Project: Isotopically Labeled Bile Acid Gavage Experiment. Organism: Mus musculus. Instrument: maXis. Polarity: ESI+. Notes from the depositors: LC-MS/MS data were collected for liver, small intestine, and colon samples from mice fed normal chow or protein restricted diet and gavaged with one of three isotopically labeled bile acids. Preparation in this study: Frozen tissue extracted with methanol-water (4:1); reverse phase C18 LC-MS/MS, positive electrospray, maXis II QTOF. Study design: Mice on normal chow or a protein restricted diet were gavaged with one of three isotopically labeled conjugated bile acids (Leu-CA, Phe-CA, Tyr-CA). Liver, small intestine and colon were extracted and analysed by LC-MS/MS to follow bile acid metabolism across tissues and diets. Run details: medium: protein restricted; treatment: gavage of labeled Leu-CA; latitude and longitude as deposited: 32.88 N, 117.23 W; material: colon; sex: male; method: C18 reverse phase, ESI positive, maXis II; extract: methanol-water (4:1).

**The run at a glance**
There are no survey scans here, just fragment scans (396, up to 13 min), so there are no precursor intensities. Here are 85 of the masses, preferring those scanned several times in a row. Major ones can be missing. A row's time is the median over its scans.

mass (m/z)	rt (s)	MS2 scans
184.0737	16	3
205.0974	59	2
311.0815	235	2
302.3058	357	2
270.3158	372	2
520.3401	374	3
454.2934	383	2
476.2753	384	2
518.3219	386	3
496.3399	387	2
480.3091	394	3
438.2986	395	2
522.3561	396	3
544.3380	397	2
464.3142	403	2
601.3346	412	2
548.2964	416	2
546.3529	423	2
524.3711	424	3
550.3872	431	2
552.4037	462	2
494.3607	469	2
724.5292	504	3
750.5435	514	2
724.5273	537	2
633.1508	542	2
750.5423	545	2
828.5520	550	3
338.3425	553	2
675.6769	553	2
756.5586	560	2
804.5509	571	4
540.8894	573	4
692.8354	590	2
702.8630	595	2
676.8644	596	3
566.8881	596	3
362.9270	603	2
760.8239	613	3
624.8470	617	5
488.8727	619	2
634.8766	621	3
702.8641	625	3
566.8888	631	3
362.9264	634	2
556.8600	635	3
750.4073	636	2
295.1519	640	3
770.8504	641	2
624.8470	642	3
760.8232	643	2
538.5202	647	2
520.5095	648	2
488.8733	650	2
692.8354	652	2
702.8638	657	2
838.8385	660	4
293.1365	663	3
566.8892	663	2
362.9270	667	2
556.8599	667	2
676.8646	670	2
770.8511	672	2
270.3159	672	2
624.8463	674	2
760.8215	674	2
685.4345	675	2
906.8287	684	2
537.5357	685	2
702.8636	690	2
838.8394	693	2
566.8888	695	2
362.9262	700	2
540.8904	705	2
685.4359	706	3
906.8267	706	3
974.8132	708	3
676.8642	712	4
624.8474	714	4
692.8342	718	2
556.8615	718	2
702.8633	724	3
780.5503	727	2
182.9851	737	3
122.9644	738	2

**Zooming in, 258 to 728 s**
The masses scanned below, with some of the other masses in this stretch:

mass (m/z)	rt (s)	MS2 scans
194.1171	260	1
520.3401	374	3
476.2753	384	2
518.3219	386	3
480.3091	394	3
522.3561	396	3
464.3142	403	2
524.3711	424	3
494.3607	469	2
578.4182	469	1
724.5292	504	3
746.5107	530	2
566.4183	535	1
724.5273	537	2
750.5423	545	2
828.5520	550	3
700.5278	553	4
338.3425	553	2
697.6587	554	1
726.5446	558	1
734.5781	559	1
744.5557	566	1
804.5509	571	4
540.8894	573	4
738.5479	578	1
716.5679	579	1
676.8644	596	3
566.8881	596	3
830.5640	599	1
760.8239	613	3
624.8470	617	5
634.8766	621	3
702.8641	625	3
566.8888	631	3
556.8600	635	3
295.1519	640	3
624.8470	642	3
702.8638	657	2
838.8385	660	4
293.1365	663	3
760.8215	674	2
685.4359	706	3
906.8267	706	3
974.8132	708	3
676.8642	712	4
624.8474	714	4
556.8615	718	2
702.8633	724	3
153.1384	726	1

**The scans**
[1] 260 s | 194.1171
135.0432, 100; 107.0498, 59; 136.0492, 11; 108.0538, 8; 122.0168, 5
Neutral losses: C3H9N to 135.0432.

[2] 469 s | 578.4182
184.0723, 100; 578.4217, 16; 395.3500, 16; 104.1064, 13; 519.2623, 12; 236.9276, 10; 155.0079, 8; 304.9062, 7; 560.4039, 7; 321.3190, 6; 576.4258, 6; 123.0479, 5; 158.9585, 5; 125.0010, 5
Ion formula C30H61NO7P+; adduct and structure open. This scan alone may not settle the call.

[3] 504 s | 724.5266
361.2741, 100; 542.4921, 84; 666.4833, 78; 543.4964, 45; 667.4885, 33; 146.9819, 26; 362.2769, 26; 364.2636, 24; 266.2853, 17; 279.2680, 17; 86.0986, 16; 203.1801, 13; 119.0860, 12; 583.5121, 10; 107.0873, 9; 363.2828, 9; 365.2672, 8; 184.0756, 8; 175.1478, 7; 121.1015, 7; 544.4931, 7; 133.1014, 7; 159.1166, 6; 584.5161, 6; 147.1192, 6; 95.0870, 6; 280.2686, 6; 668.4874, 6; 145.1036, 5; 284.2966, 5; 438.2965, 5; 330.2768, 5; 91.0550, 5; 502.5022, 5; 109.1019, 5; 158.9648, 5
Ion formula C41H75NO7P+; adduct and structure open.

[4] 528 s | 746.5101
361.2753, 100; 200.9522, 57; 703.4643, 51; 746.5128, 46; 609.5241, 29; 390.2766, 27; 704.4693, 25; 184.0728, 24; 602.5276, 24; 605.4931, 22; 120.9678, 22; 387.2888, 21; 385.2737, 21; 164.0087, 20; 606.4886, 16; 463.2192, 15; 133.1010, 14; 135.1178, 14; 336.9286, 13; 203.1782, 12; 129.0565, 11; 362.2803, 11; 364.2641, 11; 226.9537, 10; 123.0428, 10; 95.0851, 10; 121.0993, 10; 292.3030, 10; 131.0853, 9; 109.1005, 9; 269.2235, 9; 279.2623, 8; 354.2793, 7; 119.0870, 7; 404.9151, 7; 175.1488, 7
Best ion formula, uncertain: C41H74NNaO7P+.
Assigned peaks: 95.0851 C7H11+; 123.0428 C5H8NaO2+; 131.0853 C10H11+; 133.1010 C10H13+; 135.1178 C10H15+; 164.0087 C2H8NNaO4P+; 175.1488 C13H19+; 361.2753 C23H37O3+; 387.2888 C23H40NaO3+; 609.5241 C39H70NaO3+; 746.5128 C41H74NNaO7P+ (precursor)

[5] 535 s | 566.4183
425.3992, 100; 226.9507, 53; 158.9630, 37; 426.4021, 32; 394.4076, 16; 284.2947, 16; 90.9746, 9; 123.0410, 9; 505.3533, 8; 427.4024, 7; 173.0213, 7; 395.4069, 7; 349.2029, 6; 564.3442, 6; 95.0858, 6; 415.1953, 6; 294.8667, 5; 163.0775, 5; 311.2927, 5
[M+H]+ of LPE 24:0, C29H60NO7P (rule-based lipid annotation). The spectrum gives chain length, not branching or attachment site.
Assigned peaks: 95.0858 C7H11+; 173.0213 C3H10O6P+; 284.2947 C18H38NO+; 425.3992 C27H53O3+

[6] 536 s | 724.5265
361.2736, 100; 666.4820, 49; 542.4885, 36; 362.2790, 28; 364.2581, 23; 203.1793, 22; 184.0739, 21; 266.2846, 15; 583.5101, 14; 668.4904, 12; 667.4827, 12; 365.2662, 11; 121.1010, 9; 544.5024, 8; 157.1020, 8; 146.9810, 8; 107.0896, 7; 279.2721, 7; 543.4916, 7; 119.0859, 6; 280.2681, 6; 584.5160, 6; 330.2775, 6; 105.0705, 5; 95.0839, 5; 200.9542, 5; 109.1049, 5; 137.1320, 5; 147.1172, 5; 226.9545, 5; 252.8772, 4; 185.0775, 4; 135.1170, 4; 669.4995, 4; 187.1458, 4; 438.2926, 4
Ion formula C41H75NO7P+; adduct and structure open. Class: Glycerophospholipids.
Assigned peaks: 105.0705 C8H9+; 119.0859 C9H11+; 121.1010 C9H13+; 135.1170 C10H15+; 147.1172 C11H15+; 157.1020 C12H13+; 184.0739 C5H15NO4P+; 203.1793 C15H23+; 266.2846 C18H36N+; 361.2736 C23H37O3+; 583.5101 C39H67O3+

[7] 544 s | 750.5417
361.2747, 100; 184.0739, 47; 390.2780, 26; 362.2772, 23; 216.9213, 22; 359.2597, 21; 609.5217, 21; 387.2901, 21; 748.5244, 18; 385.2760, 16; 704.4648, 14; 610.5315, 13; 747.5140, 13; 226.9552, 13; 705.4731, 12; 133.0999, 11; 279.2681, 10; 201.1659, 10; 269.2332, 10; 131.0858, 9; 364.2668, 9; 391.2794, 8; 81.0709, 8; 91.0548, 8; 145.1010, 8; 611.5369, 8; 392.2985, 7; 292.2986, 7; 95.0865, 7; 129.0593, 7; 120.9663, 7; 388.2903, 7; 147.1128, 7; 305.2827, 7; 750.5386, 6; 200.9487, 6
Ion formula C43H77NO7P+; adduct and structure open. Class: Glycerophospholipids.
Assigned peaks: 81.0709 C6H9+; 91.0548 C7H7+; 95.0865 C7H11+; 131.0858 C10H11+; 145.1010 C11H13+; 184.0739 C5H15NO4P+; 279.2681 C19H35O+; 359.2597 C23H35O3+; 361.2747 C23H37O3+; 385.2760 C25H37O3+; 387.2901 C25H39O3+; 390.2780 C20H41NO4P+; 610.5315 C41H70O3+•; 750.5386 C43H77NO7P+ (precursor)

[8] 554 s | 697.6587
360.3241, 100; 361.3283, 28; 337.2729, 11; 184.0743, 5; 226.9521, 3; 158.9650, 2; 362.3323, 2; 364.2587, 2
Ion formula C44H86N2NaO2+; adduct and structure open. This ion alone may not settle the call.
Assigned peaks: 360.3241 C22H43NNaO+

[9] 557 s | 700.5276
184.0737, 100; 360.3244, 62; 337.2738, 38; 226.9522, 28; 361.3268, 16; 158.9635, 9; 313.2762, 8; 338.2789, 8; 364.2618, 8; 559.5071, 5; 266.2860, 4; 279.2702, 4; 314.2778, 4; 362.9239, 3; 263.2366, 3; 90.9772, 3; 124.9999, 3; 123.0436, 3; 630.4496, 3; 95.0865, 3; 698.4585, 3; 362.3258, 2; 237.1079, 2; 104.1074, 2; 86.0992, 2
Ion formula C39H75NO7P+; adduct and structure open.
Assigned peaks: 184.0737 C5H15NO4P+; 313.2762 C19H37O3+; 337.2738 C21H37O3+; 364.2618 C18H39NO4P+

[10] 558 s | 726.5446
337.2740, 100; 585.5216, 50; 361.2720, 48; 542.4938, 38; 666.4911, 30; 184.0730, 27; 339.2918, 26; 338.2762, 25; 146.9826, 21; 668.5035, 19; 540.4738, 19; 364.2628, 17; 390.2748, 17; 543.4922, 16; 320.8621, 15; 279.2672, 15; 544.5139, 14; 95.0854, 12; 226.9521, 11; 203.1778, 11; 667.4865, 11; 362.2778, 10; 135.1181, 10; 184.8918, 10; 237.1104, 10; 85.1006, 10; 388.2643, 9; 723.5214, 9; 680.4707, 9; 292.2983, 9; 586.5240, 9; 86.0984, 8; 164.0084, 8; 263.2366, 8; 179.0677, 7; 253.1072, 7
Ion formula C41H77NO7P+; adduct and structure open. Class: Glycerophospholipids.
Assigned peaks: 85.1006 C6H13+; 95.0854 C7H11+; 135.1181 C10H15+; 337.2740 C21H37O3+; 339.2918 C21H39O3+; 364.2628 C18H39NO4P+; 388.2643 C27H34NO+; 542.4938 C36H64NO2+; 666.4911 C38H69NO6P+ (C3H8O lost); 668.5035 C38H71NO6P+ (C3H6O lost)

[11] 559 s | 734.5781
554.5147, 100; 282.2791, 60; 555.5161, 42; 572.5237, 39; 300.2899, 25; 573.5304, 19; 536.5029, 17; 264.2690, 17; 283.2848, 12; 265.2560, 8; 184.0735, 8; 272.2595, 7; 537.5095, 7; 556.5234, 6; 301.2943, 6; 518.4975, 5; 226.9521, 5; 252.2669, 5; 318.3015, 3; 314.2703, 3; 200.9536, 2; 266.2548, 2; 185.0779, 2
Ion C40H80NO10+, likely [M+H]+ of C40H79NO10; structure open. Class: Sphingolipids.
Assigned peaks: 264.2690 C18H34N+; 272.2595 C16H34NO2+; 282.2791 C18H36NO+; 300.2899 C18H38NO2+; 554.5147 C34H68NO4+

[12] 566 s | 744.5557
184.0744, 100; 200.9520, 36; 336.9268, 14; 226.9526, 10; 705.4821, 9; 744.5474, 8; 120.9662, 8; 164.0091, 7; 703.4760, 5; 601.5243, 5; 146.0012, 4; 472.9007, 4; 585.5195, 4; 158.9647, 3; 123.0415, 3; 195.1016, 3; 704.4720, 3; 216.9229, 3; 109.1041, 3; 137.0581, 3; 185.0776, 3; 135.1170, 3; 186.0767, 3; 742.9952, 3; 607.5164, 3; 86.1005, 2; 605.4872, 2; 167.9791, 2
Best ion formula, uncertain: C41H79NO8P+. Class: Glycerophospholipids.
Assigned peaks: 146.0012 C4H5NO3P+; 184.0744 C5H15NO4P+

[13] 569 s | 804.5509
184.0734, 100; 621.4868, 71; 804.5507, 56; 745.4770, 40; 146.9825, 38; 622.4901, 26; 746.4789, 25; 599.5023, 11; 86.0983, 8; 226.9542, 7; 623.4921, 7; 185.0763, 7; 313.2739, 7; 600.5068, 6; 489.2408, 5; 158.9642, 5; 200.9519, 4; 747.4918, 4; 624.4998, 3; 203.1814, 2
Ion formula C44H80NNaO8P+; adduct and structure open. Class: Glycerophospholipids.
Assigned peaks: 146.9825 C2H5NaO4P+; 313.2739 C19H37O3+; 489.2408 C25H39NaO6P+; 599.5023 C37H68NaO4+; 746.4789 C40H70NNaO8P+ (C4H10 lost); 804.5507 C44H80NNaO8P+ (precursor)

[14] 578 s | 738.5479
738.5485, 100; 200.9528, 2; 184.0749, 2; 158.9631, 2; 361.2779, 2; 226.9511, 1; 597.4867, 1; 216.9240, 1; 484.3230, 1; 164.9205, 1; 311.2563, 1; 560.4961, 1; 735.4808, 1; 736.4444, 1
Level 3: PC O-34:5 | C42H76NO7P | [M+H]+. Sum composition; the individual chains are not resolved.
Assigned peaks: 184.0749 C5H15NO4P+; 361.2779 C26H35N+•; 597.4867 C32H70O7P+; 738.5485 C42H77NO7P+ (precursor)

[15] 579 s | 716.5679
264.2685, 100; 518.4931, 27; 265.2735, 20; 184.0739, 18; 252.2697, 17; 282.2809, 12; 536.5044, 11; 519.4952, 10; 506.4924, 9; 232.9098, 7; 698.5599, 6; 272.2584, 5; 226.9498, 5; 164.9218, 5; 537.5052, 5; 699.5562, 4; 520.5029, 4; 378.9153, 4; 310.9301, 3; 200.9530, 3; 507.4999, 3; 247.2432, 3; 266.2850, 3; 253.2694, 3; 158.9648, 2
Ion C40H78NO9+, likely [M+H]+ of C40H77NO9; structure open.
Assigned peaks: 252.2697 C17H34N+; 264.2685 C18H34N+; 272.2584 C16H34NO2+; 282.2809 C18H36NO+; 518.4931 C34H64NO2+; 536.5044 C34H66NO3+; 698.5599 C40H76NO8+ (H2O lost)

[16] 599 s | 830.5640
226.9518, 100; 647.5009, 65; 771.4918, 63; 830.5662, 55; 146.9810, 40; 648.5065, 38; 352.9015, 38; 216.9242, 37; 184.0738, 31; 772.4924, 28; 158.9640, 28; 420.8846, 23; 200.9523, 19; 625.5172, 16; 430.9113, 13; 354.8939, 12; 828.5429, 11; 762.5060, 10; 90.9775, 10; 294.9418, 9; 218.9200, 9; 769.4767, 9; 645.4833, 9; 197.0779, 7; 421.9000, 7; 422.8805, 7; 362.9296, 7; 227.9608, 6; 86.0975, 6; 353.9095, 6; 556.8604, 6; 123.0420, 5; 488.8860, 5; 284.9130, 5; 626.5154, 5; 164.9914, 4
Ion formula C46H82NNaO8P+; adduct and structure open. This scan alone may not settle the call.

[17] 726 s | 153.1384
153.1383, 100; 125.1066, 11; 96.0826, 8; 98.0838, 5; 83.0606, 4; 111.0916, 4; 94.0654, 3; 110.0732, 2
Ion formula C9H17N2+; adduct and structure open.

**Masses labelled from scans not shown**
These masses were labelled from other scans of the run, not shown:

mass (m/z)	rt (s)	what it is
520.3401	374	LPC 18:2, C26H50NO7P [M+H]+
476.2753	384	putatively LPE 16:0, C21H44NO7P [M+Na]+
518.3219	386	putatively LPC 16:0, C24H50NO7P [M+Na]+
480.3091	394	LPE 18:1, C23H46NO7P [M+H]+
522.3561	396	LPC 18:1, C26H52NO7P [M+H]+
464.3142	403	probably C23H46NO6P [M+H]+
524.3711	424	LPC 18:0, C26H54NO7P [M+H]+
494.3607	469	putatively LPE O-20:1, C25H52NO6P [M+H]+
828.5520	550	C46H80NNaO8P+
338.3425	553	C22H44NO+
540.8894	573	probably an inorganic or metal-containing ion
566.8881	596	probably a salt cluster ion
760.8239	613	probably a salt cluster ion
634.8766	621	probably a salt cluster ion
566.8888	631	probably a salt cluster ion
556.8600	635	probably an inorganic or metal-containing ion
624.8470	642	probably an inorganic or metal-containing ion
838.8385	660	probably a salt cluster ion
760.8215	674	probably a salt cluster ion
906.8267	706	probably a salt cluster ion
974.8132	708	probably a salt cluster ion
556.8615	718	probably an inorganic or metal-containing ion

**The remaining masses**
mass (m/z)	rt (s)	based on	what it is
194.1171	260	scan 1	no label
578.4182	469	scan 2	probably C30H61NO7P+
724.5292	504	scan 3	probably C41H75NO7P+
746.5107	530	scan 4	tentatively C41H74NNaO7P+
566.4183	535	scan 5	LPE 24:0, C29H60NO7P [M+H]+
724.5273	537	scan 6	C41H75NO7P+
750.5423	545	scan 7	C43H77NO7P+
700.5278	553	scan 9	C39H75NO7P+
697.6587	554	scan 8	probably C44H86N2NaO2+
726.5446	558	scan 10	C41H77NO7P+
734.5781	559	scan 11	probably C40H79NO10 [M+H]+
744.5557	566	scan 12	tentatively C41H79NO8P+
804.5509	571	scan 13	C44H80NNaO8P+
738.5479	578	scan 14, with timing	PC O-34:5, C42H76NO7P [M+H]+, though it may just be [M+Na]+ of the molecule that gives 716.5679 (C40H77NO9)
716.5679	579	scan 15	probably C40H77NO9 [M+H]+
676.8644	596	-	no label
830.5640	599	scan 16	probably C46H82NNaO8P+
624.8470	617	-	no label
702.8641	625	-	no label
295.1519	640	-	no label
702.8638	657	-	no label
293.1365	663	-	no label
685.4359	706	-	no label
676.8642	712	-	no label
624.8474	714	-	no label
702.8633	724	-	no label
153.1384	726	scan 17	probably C9H17N2+